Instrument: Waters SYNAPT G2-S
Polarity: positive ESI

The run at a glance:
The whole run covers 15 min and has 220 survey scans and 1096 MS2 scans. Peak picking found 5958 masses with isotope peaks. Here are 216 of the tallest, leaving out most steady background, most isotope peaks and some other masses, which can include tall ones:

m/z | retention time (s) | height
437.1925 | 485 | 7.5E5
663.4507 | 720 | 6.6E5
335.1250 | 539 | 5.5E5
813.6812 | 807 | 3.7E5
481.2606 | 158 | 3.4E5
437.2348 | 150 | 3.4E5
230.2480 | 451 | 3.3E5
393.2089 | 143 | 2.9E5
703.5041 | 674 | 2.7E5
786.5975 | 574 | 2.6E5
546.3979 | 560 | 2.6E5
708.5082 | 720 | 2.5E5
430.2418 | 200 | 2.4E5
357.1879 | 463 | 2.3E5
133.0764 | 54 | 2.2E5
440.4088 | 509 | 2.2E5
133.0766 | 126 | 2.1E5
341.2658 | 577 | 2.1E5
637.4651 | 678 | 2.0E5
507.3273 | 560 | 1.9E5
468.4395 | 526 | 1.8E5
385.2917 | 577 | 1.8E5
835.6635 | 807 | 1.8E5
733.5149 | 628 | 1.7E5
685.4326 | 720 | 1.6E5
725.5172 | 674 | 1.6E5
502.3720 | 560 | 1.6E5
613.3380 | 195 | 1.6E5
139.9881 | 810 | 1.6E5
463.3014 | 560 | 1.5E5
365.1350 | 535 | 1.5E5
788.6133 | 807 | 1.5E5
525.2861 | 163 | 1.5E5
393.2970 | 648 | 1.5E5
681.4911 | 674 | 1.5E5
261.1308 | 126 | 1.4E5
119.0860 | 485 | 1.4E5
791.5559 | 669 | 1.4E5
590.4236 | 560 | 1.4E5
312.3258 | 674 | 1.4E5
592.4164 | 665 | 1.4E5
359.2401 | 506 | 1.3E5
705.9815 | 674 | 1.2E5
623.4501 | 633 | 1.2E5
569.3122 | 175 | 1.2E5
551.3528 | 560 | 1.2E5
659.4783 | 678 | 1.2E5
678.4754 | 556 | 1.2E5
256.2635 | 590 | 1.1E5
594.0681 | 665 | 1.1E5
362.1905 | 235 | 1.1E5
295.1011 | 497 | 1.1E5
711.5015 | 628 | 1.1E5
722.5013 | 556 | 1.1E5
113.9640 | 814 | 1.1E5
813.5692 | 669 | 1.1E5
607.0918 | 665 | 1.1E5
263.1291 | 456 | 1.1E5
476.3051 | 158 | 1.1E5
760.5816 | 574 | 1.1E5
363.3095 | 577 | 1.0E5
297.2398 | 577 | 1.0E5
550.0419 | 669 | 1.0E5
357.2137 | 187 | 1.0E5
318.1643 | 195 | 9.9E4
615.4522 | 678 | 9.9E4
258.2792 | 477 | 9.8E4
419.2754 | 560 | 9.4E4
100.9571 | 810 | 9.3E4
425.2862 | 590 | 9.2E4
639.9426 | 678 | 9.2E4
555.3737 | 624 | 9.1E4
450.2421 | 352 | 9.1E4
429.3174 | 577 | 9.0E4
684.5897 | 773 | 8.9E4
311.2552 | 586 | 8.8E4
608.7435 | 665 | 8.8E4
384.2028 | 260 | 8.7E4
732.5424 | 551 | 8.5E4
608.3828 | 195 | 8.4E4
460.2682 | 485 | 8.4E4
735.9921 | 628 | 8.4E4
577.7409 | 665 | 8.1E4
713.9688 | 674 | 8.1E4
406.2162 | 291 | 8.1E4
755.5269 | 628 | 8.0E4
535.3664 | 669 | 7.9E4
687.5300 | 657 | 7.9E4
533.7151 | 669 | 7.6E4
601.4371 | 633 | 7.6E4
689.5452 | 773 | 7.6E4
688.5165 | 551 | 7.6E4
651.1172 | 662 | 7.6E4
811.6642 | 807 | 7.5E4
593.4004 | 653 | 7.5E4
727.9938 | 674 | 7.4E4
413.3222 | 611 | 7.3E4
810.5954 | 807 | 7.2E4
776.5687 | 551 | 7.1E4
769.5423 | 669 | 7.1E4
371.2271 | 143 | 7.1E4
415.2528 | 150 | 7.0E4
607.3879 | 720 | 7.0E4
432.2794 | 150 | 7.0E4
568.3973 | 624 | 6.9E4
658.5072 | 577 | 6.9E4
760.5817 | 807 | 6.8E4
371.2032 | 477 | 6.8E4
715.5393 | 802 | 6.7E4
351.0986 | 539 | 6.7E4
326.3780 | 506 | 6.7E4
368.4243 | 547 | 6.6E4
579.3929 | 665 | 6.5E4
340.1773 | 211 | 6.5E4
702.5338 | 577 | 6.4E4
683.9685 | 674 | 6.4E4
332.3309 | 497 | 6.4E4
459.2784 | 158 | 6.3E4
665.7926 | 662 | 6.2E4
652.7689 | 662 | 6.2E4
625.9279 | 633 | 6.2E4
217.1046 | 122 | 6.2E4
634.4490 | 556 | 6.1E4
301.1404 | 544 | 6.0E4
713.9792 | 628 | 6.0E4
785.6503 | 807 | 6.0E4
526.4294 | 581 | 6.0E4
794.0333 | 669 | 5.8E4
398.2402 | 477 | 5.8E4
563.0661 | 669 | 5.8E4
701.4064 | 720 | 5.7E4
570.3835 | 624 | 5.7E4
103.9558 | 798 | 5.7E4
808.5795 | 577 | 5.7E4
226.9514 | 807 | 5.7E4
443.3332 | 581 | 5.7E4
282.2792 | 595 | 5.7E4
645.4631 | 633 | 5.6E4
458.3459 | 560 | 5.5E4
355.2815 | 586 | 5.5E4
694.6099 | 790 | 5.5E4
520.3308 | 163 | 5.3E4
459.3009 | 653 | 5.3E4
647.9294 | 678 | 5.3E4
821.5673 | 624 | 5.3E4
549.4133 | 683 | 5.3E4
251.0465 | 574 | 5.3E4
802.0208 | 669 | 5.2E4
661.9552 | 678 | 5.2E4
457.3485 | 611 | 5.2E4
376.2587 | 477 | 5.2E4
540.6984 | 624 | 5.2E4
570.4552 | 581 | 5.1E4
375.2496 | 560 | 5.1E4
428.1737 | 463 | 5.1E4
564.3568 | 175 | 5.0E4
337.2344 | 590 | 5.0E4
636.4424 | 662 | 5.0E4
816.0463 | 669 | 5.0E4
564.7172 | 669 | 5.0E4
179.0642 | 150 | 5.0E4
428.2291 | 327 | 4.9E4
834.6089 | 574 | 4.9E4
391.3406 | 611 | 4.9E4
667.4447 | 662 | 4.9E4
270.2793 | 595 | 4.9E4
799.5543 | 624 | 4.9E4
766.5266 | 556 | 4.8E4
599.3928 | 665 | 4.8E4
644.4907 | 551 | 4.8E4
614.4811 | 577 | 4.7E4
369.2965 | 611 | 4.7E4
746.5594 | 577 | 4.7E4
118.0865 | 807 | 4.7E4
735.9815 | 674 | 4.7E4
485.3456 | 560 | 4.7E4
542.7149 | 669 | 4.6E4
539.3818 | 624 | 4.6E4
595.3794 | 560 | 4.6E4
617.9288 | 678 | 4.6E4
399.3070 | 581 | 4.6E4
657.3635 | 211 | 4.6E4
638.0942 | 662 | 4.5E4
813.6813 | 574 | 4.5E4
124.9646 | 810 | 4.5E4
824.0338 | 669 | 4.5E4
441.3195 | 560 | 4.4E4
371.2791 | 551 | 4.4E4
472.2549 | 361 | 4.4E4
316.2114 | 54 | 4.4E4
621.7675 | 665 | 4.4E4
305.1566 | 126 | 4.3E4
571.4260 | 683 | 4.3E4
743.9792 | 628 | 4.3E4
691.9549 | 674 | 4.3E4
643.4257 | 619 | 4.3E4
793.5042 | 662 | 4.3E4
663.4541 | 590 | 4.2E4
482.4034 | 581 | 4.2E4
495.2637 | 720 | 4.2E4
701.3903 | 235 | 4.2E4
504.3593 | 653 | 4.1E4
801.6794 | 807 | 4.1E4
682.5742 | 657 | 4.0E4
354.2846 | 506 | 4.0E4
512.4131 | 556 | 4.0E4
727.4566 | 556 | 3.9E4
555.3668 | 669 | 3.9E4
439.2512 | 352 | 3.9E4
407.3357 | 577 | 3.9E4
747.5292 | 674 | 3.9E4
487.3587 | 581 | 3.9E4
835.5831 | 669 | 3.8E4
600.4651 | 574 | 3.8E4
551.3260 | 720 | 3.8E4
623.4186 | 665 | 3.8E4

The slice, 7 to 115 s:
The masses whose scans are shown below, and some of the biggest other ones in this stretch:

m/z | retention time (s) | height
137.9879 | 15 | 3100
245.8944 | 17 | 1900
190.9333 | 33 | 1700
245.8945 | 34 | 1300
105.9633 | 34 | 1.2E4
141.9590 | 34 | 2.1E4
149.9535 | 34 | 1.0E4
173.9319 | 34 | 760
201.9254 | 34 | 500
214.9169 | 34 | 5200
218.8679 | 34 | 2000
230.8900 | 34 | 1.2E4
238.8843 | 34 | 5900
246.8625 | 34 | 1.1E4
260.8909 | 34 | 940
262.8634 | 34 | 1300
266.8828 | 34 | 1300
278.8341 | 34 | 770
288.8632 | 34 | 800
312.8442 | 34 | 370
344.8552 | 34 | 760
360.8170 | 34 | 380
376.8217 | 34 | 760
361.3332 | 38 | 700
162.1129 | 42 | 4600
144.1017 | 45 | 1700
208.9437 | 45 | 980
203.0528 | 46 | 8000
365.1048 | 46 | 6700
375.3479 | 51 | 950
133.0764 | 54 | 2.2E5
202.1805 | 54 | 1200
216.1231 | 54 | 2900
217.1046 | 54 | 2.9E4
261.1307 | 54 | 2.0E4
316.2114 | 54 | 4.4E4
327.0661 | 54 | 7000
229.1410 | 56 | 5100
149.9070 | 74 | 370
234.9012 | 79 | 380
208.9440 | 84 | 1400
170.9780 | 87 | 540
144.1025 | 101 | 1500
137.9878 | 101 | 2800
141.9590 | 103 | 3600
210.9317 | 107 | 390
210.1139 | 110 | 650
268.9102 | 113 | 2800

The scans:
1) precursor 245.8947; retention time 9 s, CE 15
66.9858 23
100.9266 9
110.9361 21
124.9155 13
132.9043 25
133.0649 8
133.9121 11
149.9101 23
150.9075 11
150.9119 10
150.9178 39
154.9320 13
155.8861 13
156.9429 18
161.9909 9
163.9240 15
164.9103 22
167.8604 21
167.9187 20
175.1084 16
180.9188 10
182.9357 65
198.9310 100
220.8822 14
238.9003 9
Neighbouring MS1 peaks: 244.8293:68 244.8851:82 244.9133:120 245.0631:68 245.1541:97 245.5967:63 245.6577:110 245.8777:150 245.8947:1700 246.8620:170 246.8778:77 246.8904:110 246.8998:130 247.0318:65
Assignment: Reads as inorganic or metal-containing ion. A better scan would help confirm this.

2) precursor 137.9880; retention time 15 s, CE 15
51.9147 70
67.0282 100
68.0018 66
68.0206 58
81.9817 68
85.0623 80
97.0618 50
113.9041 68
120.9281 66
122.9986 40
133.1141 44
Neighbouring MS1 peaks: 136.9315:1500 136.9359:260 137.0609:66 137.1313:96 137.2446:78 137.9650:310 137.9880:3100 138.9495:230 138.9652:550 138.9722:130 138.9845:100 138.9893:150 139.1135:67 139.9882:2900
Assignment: Reads as inorganic or metal-containing ion. A better scan would help confirm this.

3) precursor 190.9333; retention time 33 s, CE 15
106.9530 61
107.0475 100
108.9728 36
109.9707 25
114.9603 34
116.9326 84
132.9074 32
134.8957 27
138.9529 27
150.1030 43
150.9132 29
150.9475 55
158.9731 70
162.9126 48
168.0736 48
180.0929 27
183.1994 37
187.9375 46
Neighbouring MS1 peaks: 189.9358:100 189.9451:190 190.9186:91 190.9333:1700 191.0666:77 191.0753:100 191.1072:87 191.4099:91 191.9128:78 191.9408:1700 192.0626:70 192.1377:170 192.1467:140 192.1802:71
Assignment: Reads as inorganic or metal-containing ion. A better scan would help confirm this.

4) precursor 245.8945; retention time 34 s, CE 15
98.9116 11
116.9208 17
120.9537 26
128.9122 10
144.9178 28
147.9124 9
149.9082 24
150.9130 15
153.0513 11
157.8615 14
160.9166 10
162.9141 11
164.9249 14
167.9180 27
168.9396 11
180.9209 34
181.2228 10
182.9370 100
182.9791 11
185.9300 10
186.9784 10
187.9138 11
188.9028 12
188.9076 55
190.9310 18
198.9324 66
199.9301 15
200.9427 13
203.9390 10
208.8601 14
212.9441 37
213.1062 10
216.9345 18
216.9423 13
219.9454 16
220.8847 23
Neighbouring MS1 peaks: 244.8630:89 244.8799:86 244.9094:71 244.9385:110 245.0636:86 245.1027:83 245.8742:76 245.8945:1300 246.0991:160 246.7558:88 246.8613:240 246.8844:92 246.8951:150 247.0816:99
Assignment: Reads as inorganic or metal-containing ion. A better scan would help confirm this.

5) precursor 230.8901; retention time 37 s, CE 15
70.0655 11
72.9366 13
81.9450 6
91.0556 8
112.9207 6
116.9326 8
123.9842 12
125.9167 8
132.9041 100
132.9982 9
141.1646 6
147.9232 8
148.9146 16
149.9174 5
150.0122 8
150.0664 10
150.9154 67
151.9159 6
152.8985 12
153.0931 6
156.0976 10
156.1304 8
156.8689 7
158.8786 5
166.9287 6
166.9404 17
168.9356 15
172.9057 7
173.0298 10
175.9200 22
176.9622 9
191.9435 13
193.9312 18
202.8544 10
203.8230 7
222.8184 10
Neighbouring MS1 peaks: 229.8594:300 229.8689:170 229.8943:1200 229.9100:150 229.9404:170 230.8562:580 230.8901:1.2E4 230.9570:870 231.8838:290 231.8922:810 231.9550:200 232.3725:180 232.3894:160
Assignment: Unassigned.

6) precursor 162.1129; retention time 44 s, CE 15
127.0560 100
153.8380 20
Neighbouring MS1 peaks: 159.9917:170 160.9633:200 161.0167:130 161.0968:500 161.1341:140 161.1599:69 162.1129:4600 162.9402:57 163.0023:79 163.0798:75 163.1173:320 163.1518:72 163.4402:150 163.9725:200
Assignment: Ion formula probably C7H16NO3+. A better scan would help confirm this. Much of the strong signal is not assigned to this ion.

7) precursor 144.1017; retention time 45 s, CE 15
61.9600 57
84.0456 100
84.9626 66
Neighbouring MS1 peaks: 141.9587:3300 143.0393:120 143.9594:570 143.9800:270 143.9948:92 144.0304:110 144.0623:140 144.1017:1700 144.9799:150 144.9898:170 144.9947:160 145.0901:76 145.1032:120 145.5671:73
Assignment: Composition C7H14NO2+; not identified further. Much of the strong signal is not assigned to this ion. The spectrum may be mixed.

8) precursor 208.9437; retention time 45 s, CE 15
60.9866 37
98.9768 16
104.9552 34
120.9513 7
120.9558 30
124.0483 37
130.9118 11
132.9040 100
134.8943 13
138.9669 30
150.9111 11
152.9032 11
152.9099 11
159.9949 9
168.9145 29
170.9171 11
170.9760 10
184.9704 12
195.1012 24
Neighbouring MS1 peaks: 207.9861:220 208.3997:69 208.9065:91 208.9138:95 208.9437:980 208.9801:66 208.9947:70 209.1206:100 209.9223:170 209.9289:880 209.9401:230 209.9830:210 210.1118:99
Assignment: Reads as inorganic or metal-containing ion. A better scan would help confirm this. The spectrum may be mixed.

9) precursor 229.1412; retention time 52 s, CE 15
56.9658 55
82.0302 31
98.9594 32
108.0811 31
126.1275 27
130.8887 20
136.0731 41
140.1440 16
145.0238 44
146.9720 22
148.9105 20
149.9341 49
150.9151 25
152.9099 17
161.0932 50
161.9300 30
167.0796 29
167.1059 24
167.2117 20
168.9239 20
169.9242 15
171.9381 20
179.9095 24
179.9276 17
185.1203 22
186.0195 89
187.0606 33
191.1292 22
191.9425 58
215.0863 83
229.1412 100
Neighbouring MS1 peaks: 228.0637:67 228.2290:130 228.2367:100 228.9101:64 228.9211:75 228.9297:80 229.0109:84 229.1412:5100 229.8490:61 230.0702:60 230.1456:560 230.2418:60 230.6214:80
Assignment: Unassigned.

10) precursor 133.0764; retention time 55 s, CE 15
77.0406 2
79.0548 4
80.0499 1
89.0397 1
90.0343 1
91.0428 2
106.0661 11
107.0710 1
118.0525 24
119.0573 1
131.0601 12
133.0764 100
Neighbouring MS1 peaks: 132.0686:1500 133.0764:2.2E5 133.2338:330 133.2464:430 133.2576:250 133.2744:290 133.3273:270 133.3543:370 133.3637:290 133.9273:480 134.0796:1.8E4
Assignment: Ion C8H9N2+, likely [M+H]+ of C8H8N2; structure open.
Possible structures for C8H8N2 [M+H]+ (probability): 0.62 5-Methylbenzimidazole, Cc1ccc2nc[nH]c2c1; 0.08 4-methyl-1H-benzimidazole, Cc1cccc2[nH]cnc12; 0.30 none of these
Peak assignments: m/z 133.0764 C8H9N2+ (precursor); m/z 118.0525 C7H6N2+•; m/z 106.0661 C7H8N+; m/z 90.0343 C6H4N+; m/z 79.0548 C6H7+

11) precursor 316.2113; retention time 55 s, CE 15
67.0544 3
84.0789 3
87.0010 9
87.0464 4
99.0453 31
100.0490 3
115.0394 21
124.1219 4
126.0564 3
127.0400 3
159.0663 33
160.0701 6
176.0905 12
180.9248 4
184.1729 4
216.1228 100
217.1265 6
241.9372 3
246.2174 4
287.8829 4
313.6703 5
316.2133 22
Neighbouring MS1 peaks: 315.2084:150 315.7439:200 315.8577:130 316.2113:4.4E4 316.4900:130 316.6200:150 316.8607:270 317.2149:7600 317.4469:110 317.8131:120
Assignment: Ion formula probably C16H30NO5+. A better scan would help confirm this.
Possible structures for C16H29NO5 [M+H]+ (probability): 0.15 COC(=O)CCC(=O)OCCN1C(C)(C)CC(O)CC1(C)C; 0.13 C=C(CC(=O)OC)OOCCN1C(C)(C)CC(O)CC1(C)C; 0.07 COC(=O)CCC(=O)OCCN1C(C)(C)CCC(O)C1(C)C; 0.65 none of these
Peak assignments: m/z 316.2133 C16H30NO5+ (precursor); m/z 216.1228 C10H18NO4+; m/z 159.0663 C7H11O4+; m/z 115.0394 C5H7O3+; m/z 99.0453 C5H7O2+

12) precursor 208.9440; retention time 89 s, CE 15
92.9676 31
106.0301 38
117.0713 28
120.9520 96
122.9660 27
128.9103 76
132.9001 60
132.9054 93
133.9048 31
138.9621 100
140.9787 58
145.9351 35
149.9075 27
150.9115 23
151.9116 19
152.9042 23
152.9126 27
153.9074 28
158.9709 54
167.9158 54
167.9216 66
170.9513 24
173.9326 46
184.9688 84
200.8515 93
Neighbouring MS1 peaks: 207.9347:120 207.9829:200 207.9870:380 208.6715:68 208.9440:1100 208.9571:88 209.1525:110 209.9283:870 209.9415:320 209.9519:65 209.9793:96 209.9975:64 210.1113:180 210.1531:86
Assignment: Reads as inorganic or metal-containing ion. A better scan would help confirm this.

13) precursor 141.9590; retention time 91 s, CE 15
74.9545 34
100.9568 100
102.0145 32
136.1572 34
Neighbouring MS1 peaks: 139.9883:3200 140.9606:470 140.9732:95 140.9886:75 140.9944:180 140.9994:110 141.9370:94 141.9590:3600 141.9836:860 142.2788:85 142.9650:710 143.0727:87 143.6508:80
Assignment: Reads as inorganic or metal-containing ion. A better scan would help confirm this.

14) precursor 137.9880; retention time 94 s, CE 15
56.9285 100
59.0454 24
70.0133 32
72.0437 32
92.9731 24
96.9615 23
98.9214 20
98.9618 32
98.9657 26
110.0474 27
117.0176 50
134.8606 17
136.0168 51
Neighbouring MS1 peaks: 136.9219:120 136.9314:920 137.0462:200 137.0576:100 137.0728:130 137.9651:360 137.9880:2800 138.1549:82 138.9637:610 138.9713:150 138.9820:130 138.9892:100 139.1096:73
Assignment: Reads as inorganic or metal-containing ion. A better scan would help confirm this.

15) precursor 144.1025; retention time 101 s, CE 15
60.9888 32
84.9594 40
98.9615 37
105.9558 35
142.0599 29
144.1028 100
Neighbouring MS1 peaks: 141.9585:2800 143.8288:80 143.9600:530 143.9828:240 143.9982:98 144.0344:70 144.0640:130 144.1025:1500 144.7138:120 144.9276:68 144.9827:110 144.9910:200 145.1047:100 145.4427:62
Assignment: Ion formula probably C7H14NO2+. A better scan would help confirm this. Much of the strong signal is not assigned to this ion. The spectrum may be mixed.

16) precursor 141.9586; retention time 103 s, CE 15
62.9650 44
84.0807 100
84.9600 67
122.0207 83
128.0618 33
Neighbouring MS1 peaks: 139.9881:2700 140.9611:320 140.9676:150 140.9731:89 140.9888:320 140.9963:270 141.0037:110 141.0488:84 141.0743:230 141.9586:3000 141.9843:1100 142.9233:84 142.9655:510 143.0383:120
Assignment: Reads as inorganic or metal-containing ion. A better scan would help confirm this.

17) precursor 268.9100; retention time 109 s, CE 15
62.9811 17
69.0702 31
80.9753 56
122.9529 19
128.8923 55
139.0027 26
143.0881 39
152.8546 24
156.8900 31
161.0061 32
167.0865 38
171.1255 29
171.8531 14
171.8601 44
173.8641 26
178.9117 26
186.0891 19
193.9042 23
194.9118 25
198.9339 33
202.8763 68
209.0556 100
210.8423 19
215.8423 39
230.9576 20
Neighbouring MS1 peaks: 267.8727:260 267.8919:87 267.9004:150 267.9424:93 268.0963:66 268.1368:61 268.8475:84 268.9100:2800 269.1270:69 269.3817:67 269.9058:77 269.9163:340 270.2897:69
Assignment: Precursor loses C2H2O3 to 194.9118.

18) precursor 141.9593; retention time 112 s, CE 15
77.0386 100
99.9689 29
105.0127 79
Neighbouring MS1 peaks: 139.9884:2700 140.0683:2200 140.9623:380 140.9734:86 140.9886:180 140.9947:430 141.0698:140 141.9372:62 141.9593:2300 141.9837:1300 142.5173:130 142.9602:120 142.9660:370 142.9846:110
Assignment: Reads as inorganic or metal-containing ion. A better scan would help confirm this. The spectrum may be mixed.

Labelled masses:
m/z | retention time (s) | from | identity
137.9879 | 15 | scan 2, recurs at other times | probably an inorganic or metal-containing ion (perhaps background, or a peak's tail)
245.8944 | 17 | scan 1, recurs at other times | probably an inorganic or metal-containing ion (perhaps background, or a peak's tail)
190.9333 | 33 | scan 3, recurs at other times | probably an inorganic or metal-containing ion (perhaps background, or a peak's tail)
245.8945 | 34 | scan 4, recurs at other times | probably an inorganic or metal-containing ion (perhaps background, or a peak's tail)
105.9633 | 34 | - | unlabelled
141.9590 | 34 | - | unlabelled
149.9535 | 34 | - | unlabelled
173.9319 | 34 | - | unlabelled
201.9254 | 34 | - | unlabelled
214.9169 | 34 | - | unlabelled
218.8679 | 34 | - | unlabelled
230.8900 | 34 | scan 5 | unlabelled
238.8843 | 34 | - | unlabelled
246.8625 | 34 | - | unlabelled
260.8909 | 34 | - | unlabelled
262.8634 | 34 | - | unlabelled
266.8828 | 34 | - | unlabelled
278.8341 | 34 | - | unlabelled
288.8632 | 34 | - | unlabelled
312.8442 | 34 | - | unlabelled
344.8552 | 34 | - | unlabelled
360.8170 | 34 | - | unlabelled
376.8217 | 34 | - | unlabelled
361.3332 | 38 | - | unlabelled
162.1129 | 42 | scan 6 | tentatively C7H16NO3+ (the spectrum may be mixed)
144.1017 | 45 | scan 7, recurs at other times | probably C7H14NO2+ (the spectrum may be mixed) (perhaps background, or a peak's tail)
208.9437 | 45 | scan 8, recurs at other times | probably an inorganic or metal-containing ion (perhaps background, or a peak's tail)
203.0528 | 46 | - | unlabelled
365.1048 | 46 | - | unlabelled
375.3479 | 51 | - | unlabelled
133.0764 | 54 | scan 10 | probably C8H8N2 [M+H]+
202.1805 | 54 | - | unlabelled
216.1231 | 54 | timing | probably an in-source fragment of the molecule that gives 316.2114 (tentatively C16H30NO5+)
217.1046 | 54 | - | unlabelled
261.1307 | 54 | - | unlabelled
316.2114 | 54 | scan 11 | tentatively C16H30NO5+
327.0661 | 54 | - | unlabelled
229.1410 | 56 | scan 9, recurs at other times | unlabelled (perhaps background, or a peak's tail)
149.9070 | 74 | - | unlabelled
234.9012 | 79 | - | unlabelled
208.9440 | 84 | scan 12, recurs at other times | probably an inorganic or metal-containing ion (perhaps background, or a peak's tail)
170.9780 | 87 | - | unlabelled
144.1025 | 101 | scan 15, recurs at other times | tentatively C7H14NO2+ (the spectrum may be mixed) (perhaps background, or a peak's tail)
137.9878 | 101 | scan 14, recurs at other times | probably an inorganic or metal-containing ion (perhaps background, or a peak's tail)
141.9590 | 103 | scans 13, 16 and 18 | probably an inorganic or metal-containing ion
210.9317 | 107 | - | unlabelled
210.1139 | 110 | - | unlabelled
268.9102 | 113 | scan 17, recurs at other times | unlabelled (perhaps background, or a peak's tail)